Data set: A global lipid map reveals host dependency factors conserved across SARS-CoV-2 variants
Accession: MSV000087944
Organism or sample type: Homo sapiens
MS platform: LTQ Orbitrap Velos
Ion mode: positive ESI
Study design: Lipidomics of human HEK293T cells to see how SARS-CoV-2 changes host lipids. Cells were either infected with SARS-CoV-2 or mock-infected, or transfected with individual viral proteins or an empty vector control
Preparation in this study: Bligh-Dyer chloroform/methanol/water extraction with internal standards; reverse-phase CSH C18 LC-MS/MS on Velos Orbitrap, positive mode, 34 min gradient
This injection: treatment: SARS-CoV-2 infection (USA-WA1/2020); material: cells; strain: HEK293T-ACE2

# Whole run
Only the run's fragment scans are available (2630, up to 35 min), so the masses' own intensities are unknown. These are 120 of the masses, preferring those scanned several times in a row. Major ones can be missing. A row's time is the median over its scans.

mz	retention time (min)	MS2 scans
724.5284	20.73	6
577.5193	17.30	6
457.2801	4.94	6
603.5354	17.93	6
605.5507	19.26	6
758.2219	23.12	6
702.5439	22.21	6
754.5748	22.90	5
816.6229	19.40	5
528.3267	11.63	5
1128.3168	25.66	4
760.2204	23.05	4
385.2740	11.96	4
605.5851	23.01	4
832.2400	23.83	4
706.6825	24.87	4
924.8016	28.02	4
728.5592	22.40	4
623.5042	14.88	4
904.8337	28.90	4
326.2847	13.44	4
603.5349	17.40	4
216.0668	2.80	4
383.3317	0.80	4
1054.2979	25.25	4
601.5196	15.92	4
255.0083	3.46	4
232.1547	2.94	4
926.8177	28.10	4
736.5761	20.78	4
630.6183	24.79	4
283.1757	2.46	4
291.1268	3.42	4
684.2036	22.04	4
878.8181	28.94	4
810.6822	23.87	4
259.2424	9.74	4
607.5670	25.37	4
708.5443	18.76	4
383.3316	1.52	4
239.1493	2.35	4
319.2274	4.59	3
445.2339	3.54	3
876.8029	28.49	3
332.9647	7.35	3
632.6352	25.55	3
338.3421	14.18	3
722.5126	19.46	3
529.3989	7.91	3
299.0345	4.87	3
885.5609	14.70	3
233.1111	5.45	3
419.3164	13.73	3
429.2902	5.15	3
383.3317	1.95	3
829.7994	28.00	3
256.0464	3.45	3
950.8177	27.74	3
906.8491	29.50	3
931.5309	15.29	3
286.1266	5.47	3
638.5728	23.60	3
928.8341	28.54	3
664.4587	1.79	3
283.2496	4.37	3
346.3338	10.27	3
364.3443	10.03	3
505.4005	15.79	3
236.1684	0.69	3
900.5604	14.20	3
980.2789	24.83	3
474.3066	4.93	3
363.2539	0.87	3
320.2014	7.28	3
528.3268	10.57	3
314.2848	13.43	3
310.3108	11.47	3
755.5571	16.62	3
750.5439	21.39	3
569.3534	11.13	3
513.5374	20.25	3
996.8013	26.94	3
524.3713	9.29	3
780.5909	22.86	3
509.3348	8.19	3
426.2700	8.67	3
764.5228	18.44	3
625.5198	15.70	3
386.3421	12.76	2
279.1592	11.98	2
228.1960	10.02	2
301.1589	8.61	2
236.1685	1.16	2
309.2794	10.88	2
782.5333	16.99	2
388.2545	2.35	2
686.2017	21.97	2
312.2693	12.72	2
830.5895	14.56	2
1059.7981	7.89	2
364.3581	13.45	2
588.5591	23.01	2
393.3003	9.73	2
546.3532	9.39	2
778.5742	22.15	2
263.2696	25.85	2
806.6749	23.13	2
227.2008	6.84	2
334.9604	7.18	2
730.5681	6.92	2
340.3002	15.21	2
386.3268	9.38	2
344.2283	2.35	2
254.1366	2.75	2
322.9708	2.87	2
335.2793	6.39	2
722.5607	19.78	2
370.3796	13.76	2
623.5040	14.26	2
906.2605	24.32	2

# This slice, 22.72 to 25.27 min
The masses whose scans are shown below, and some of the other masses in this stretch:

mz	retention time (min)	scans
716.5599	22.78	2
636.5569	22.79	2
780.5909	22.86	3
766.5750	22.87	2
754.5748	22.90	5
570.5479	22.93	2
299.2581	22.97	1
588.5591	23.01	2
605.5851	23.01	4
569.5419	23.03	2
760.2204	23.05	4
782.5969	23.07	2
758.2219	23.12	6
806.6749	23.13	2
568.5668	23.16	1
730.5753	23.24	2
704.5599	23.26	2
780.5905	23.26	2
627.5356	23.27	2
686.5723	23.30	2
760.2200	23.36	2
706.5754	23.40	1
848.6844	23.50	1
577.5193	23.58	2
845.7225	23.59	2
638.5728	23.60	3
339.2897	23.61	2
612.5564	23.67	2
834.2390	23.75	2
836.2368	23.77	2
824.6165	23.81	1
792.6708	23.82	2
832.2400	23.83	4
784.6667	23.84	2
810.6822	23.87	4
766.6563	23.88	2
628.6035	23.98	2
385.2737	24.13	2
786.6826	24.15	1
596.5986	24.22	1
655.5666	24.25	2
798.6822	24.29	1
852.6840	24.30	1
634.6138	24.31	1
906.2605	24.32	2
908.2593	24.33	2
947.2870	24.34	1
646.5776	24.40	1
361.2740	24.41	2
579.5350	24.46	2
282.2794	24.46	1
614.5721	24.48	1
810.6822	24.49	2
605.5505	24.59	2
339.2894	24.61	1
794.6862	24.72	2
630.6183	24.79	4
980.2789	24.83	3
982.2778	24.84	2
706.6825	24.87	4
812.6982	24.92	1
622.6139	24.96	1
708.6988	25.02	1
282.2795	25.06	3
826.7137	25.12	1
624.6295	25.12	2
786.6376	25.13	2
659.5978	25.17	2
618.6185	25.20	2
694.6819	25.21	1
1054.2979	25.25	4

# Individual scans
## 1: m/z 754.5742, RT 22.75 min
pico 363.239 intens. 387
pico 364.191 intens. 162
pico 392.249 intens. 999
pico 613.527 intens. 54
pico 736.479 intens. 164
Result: Composition C43H81NO7P+; not identified further. This scan alone may not settle the call. Confidence 0.97.
Assigned peaks: 392.249 C23H37O3P+•

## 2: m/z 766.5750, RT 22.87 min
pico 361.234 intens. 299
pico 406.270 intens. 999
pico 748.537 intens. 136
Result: Tentative composition C44H81NO7P+.

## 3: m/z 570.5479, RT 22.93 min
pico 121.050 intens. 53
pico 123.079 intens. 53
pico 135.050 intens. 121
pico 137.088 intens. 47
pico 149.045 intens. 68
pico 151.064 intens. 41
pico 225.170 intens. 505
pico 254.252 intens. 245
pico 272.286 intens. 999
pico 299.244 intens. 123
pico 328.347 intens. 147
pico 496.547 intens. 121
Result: Tentative composition C35H72NO4+. This scan alone may not settle the call. Much of the strong signal is not assigned to this ion.

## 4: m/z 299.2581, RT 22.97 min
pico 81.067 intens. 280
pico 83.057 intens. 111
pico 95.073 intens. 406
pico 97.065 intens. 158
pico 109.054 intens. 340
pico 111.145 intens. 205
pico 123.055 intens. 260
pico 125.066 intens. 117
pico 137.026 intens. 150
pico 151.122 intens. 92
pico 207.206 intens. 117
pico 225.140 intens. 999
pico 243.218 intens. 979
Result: Tentative composition C18H35O3+. This scan alone may not settle the call. Much of the strong signal is not assigned to this ion.

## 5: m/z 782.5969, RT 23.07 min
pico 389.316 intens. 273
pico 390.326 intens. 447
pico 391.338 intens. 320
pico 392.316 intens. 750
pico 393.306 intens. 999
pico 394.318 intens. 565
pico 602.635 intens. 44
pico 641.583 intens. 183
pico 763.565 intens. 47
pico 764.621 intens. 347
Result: Tentative composition C45H83NO7P+. What was isolated is the M+2 isotope of that ion.

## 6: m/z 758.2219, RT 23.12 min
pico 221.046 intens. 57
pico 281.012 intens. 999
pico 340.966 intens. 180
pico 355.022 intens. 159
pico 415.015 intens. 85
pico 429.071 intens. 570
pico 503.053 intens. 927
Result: Likely siloxane background ion. This scan alone may not settle the call. Confidence 0.93.

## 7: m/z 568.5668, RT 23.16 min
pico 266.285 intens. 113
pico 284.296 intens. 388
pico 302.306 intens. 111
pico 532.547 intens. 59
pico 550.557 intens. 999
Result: C36H73NO3, seen as [M+H]+: Cer 36:0;O2.
Assigned peaks: 550.557 C36H72NO2+ (H2O lost); 532.547 C36H70NO+ (2 H2O lost); 302.306 C18H40NO2+; 284.296 C18H38NO+; 266.285 C18H36N+

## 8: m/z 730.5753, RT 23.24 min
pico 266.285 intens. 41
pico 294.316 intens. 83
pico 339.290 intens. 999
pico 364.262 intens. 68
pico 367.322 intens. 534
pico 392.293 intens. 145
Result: Composition C41H81NO7P+; not identified further. Confidence 0.99.
Assigned peaks: 392.293 C20H43NO4P+; 367.322 C23H43O3+; 364.262 C18H39NO4P+; 339.290 C21H39O3+; 294.316 C20H40N+; 266.285 C18H36N+

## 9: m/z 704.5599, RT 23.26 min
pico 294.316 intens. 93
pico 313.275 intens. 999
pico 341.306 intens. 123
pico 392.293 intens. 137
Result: C39H78NO7P, seen as [M+H]+: PE O-34:1.
Assigned peaks: 392.293 C20H43NO4P+; 341.306 C21H41O3+; 313.275 C19H37O3+; 294.316 C20H40N+

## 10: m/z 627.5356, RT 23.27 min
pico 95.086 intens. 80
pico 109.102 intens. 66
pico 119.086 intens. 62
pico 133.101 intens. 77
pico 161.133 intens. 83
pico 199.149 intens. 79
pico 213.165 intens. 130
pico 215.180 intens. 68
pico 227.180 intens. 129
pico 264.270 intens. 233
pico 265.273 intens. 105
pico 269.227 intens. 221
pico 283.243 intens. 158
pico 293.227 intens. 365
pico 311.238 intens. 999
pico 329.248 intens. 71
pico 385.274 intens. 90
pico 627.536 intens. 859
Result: Composition C41H71O4+; not identified further. Confidence 0.99.
Assigned peaks: 627.536 C41H71O4+ precursor; 385.274 C25H37O3+; 329.248 C22H33O2+; 311.238 C22H31O+; 293.227 C22H29+; 283.243 C21H31+; 269.227 C20H29+; 227.180 C17H23+; 215.180 C16H23+; 213.165 C16H21+; 199.149 C15H19+; 161.133 C12H17+; 133.101 C10H13+; 119.086 C9H11+; 109.102 C8H13+; 95.086 C7H11+

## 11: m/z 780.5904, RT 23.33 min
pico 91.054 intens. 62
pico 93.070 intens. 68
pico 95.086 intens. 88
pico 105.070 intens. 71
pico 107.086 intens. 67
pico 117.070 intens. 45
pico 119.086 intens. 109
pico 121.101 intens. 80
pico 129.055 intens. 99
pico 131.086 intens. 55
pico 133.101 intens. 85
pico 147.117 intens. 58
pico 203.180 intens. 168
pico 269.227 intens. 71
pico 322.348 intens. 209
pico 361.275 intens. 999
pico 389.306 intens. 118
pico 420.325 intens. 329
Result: Composition C45H83NO7P+; not identified further. Confidence 1.00.
Assigned peaks: 420.325 C22H47NO4P+; 389.306 C25H41O3+; 361.275 C23H37O3+; 322.348 C22H44N+; 269.227 C20H29+; 203.180 C15H23+; 147.117 C11H15+; 133.101 C10H13+; 131.086 C10H11+; 129.055 C6H9O3+; 121.101 C9H13+; 119.086 C9H11+; 117.070 C9H9+; 107.086 C8H11+; 105.070 C8H9+; 95.086 C7H11+; 93.070 C7H9+; 91.054 C7H7+

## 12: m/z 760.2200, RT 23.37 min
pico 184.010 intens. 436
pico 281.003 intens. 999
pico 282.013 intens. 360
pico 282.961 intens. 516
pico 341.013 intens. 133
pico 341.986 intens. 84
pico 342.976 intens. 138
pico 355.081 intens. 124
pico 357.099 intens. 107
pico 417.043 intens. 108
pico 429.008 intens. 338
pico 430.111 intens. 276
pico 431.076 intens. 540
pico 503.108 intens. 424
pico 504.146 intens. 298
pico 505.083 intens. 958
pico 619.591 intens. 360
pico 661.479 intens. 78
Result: Likely siloxane background ion. This scan alone may not settle the call. Confidence 0.93.

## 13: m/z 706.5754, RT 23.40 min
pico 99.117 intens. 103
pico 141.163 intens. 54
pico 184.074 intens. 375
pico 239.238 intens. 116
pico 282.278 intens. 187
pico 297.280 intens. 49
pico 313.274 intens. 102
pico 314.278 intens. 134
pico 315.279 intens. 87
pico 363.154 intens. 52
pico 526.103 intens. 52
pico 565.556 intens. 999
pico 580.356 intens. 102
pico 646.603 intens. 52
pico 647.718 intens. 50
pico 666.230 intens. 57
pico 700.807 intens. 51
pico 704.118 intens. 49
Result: Composition C39H81NO7P+; not identified further. Confidence 1.00. Likely class: Glycerophospholipids.
Assigned peaks: 565.556 C37H73O3+; 313.274 C19H37O3+; 297.280 C19H37O2+; 239.238 C16H31O+; 184.074 C5H15NO4P+; 141.163 C10H21+; 99.117 C7H15+

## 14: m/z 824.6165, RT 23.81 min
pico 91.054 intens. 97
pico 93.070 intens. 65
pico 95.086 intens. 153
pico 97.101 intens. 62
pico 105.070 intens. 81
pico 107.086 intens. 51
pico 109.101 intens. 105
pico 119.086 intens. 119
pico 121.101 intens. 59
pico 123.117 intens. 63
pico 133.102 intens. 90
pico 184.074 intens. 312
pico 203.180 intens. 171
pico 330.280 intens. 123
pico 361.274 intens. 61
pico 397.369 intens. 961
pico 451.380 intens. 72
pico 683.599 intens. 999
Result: Composition C47H87NO8P+; not identified further. Confidence 1.00.
Assigned peaks: 683.599 C45H79O4+; 451.380 C28H51O4+; 397.369 C25H49O3+; 361.274 C23H37O3+; 330.280 C22H36NO+; 203.180 C15H23+; 184.074 C5H15NO4P+; 133.102 C10H13+; 123.117 C9H15+; 121.101 C9H13+; 119.086 C9H11+; 109.101 C8H13+; 107.086 C8H11+; 105.070 C8H9+; 97.101 C7H13+; 95.086 C7H11+; 93.070 C7H9+; 91.054 C7H7+

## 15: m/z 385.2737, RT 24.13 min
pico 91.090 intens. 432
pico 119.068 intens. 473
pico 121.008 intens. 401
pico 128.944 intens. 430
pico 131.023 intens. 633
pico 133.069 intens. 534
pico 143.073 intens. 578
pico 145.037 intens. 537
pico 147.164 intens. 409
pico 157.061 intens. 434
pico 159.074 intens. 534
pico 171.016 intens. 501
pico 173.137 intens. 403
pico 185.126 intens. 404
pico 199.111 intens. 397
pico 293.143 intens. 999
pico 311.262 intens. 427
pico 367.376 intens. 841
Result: Composition C25H37O3+; not identified further. This scan alone may not settle the call. Much of the strong signal is not assigned to this ion.

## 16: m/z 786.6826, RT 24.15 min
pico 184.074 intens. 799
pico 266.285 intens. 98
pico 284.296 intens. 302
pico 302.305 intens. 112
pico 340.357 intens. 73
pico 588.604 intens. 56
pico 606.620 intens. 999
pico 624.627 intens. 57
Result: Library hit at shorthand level: HexCer 40:0;O2 | C46H91NO8 | [M+H]+.
Assigned peaks: 606.620 C40H80NO2+; 340.357 C22H46NO+; 302.305 C18H40NO2+; 284.296 C18H38NO+; 266.285 C18H36N+

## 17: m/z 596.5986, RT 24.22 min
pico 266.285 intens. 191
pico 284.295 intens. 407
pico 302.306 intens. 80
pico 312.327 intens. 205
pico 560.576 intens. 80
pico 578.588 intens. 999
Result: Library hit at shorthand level: Cer 38:0;O2 | C38H77NO3 | [M+H]+. Sum composition; the individual chains are not resolved.
Assigned peaks: 578.588 C38H76NO2+ (H2O lost); 560.576 C38H74NO+ (2 H2O lost); 312.327 C20H42NO+; 302.306 C18H40NO2+; 284.295 C18H38NO+; 266.285 C18H36N+

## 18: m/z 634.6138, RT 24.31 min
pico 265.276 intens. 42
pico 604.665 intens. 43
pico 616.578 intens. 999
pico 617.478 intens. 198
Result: Tentative composition C41H80NO3+. This scan alone may not settle the call. Confidence 0.76.
Assigned peaks: 616.578 C41H76O3+•

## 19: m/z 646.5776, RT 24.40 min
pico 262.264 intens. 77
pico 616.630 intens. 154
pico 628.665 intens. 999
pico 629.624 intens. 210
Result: Composition C41H76NO4+; not identified further. This scan alone may not settle the call. Much of the strong signal is not assigned to this ion.

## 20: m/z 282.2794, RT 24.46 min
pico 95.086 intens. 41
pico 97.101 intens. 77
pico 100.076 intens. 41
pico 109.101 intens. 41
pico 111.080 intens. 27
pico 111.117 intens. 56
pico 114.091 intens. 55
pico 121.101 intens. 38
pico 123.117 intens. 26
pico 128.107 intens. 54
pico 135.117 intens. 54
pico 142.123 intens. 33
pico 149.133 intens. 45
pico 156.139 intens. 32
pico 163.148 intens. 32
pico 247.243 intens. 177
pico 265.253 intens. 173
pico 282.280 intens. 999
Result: Tentatively the lipid FA 18:1 amide (C18H35NO, [M+H]+). Confidence 0.61.
Assigned peaks: 282.280 C18H36NO+ precursor; 265.253 C18H33O+ (NH3 lost); 247.243 C18H31+ (H2O + NH3 lost); 156.139 C9H18NO+; 149.133 C11H17+; 142.123 C8H16NO+; 135.117 C10H15+; 128.107 C7H14NO+; 123.117 C9H15+; 121.101 C9H13+; 114.091 C6H12NO+; 111.117 C8H15+; 111.080 C7H11O+; 109.101 C8H13+; 100.076 C5H10NO+; 97.101 C7H13+; 95.086 C7H11+

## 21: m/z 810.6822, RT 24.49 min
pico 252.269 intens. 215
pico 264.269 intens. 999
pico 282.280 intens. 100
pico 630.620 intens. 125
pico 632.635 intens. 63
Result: Level 3: HexCer 18:1;O2/24:1 | C48H91NO8 | [M+H]+.
Assigned peaks: 632.635 C42H82NO2+; 630.620 C42H80NO2+; 282.280 C18H36NO+; 264.269 C18H34N+; 252.269 C17H34N+

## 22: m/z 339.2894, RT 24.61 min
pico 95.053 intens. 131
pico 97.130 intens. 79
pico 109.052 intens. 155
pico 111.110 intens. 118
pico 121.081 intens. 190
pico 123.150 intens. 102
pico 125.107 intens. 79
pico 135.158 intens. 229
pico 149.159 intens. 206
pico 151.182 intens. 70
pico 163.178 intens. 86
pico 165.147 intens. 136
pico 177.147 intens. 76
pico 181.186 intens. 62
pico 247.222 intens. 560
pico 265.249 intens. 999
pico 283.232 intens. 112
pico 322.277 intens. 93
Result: Composition C21H39O3+; not identified further. This scan alone may not settle the call. Much of the strong signal is not assigned to this ion.

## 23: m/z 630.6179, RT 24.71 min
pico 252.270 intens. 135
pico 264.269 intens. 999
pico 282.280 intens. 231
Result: The fragments point to ceramide: Cer 18:1;O2/24:1, C42H81NO3, [M+H-H2O]+.
Assigned peaks: 282.280 C18H36NO+; 264.269 C18H34N+; 252.270 C17H34N+

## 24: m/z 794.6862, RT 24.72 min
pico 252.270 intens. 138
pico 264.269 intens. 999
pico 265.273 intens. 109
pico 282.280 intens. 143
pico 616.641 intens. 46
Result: Likely formula C48H93NO8 ([M+H-H2O]+, ion C48H92NO7+). Confidence 0.99. Likely class: Sphingolipids.
Assigned peaks: 616.641 C42H82NO+; 282.280 C18H36NO+; 264.269 C18H34N+; 252.270 C17H34N+

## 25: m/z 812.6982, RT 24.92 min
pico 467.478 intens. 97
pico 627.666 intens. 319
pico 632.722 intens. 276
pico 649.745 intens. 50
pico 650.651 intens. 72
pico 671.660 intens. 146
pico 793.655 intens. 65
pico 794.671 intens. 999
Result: Tentative composition C48H94NO8+.

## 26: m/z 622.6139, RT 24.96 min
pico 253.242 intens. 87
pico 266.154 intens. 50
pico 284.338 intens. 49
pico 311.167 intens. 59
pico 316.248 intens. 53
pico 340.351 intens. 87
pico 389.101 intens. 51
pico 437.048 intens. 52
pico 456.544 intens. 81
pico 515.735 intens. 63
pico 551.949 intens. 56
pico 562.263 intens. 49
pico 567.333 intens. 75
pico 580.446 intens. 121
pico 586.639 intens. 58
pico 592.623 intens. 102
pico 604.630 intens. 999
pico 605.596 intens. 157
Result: Tentative composition C40H80NO3+. Much of the strong signal is not assigned to this ion.

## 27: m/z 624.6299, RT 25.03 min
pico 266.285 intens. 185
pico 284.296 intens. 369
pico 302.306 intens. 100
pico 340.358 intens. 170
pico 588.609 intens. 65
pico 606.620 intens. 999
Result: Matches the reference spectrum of Cer 40:0;O2: C40H81NO3, ion [M+H]+.
Assigned peaks: 606.620 C40H80NO2+ (H2O lost); 588.609 C40H78NO+ (2 H2O lost); 340.358 C22H46NO+; 302.306 C18H40NO2+; 284.296 C18H38NO+; 266.285 C18H36N+

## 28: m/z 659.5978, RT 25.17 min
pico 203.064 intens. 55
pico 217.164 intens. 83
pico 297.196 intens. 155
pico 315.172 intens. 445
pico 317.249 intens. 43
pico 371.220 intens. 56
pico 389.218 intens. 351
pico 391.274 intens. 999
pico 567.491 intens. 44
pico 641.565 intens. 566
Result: Composition C43H79O4+; not identified further. This scan alone may not settle the call.

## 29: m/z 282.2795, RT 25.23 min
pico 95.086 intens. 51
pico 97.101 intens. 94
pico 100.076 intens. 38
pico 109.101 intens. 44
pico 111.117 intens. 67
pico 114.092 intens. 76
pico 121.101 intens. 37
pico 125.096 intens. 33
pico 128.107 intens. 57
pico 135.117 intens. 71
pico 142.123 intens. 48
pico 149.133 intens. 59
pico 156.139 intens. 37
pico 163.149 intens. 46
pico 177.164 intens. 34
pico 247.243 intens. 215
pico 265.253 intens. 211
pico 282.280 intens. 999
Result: Composition C18H36NO+; not identified further. Confidence 1.00.
Assigned peaks: 282.280 C18H36NO+ precursor; 265.253 C18H33O+ (NH3 lost); 247.243 C18H31+ (H2O + NH3 lost); 156.139 C9H18NO+; 149.133 C11H17+; 142.123 C8H16NO+; 135.117 C10H15+; 128.107 C7H14NO+; 125.096 C8H13O+; 121.101 C9H13+; 114.092 C6H12NO+; 111.117 C8H15+; 109.101 C8H13+; 100.076 C5H10NO+; 97.101 C7H13+; 95.086 C7H11+

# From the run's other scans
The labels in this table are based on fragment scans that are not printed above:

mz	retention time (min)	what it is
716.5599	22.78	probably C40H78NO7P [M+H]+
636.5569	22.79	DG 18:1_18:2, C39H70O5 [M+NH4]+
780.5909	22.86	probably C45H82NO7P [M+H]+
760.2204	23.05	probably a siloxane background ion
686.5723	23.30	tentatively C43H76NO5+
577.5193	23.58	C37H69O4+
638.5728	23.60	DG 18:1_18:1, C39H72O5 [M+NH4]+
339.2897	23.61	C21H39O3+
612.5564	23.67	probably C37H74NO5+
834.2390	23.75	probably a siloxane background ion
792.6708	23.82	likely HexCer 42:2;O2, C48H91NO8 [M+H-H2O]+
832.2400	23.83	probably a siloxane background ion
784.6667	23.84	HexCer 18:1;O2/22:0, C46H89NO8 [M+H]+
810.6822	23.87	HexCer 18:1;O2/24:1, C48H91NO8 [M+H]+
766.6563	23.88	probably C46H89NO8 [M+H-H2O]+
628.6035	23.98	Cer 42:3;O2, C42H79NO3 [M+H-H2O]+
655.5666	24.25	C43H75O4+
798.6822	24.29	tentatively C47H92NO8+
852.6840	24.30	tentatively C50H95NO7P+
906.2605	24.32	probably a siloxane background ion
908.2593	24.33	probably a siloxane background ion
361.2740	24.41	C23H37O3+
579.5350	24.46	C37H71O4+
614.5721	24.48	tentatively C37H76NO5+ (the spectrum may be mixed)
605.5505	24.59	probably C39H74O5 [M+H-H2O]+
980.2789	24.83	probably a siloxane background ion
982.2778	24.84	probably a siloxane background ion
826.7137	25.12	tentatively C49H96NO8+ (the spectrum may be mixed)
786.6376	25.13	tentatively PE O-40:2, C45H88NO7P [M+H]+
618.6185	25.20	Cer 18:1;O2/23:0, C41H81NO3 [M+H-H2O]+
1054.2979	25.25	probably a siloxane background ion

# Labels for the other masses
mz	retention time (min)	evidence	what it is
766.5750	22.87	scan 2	tentatively C44H81NO7P+
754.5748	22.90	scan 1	probably C43H81NO7P+
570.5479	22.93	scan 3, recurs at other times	tentatively C35H72NO4+ (the spectrum may be mixed) (perhaps background, or a peak's tail)
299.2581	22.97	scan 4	tentatively C18H35O3+ (the spectrum may be mixed)
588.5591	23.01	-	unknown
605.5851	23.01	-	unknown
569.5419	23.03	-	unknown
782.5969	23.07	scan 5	perhaps an isotope peak of C45H83NO7P+
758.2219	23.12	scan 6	probably a siloxane background ion
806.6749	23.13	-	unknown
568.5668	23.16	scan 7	putatively Cer 36:0;O2, C36H73NO3 [M+H]+
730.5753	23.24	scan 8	C41H81NO7P+
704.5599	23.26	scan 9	putatively PE O-34:1, C39H78NO7P [M+H]+
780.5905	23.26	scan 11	C45H83NO7P+
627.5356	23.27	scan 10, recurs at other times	C41H71O4+ (perhaps background, or a peak's tail)
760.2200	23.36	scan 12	probably a siloxane background ion
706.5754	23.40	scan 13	C39H81NO7P+
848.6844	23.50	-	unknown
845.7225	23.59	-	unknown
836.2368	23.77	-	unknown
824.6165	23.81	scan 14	C47H87NO8P+
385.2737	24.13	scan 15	probably C25H37O3+ (the spectrum may be mixed)
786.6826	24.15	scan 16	putatively HexCer 40:0;O2, C46H91NO8 [M+H]+
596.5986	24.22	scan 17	putatively Cer 38:0;O2, C38H77NO3 [M+H]+
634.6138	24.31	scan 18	tentatively C41H80NO3+
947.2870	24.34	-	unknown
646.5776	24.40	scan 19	probably C41H76NO4+ (the spectrum may be mixed)
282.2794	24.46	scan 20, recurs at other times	tentatively FA 18:1 amide, C18H35NO [M+H]+, usually a lab contaminant (perhaps background, or a peak's tail)
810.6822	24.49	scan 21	HexCer 18:1;O2/24:1, C48H91NO8 [M+H]+
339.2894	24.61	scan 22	probably C21H39O3+ (the spectrum may be mixed)
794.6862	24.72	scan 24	probably C48H93NO8 [M+H-H2O]+
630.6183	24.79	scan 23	Cer 18:1;O2/24:1, C42H81NO3 [M+H-H2O]+
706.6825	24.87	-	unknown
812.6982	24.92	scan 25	tentatively C48H94NO8+
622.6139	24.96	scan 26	tentatively C40H80NO3+ (the spectrum may be mixed)
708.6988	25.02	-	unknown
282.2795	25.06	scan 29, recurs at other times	C18H36NO+ (perhaps background, or a peak's tail)
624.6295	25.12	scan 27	putatively Cer 40:0;O2, C40H81NO3 [M+H]+
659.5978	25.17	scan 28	probably C43H79O4+
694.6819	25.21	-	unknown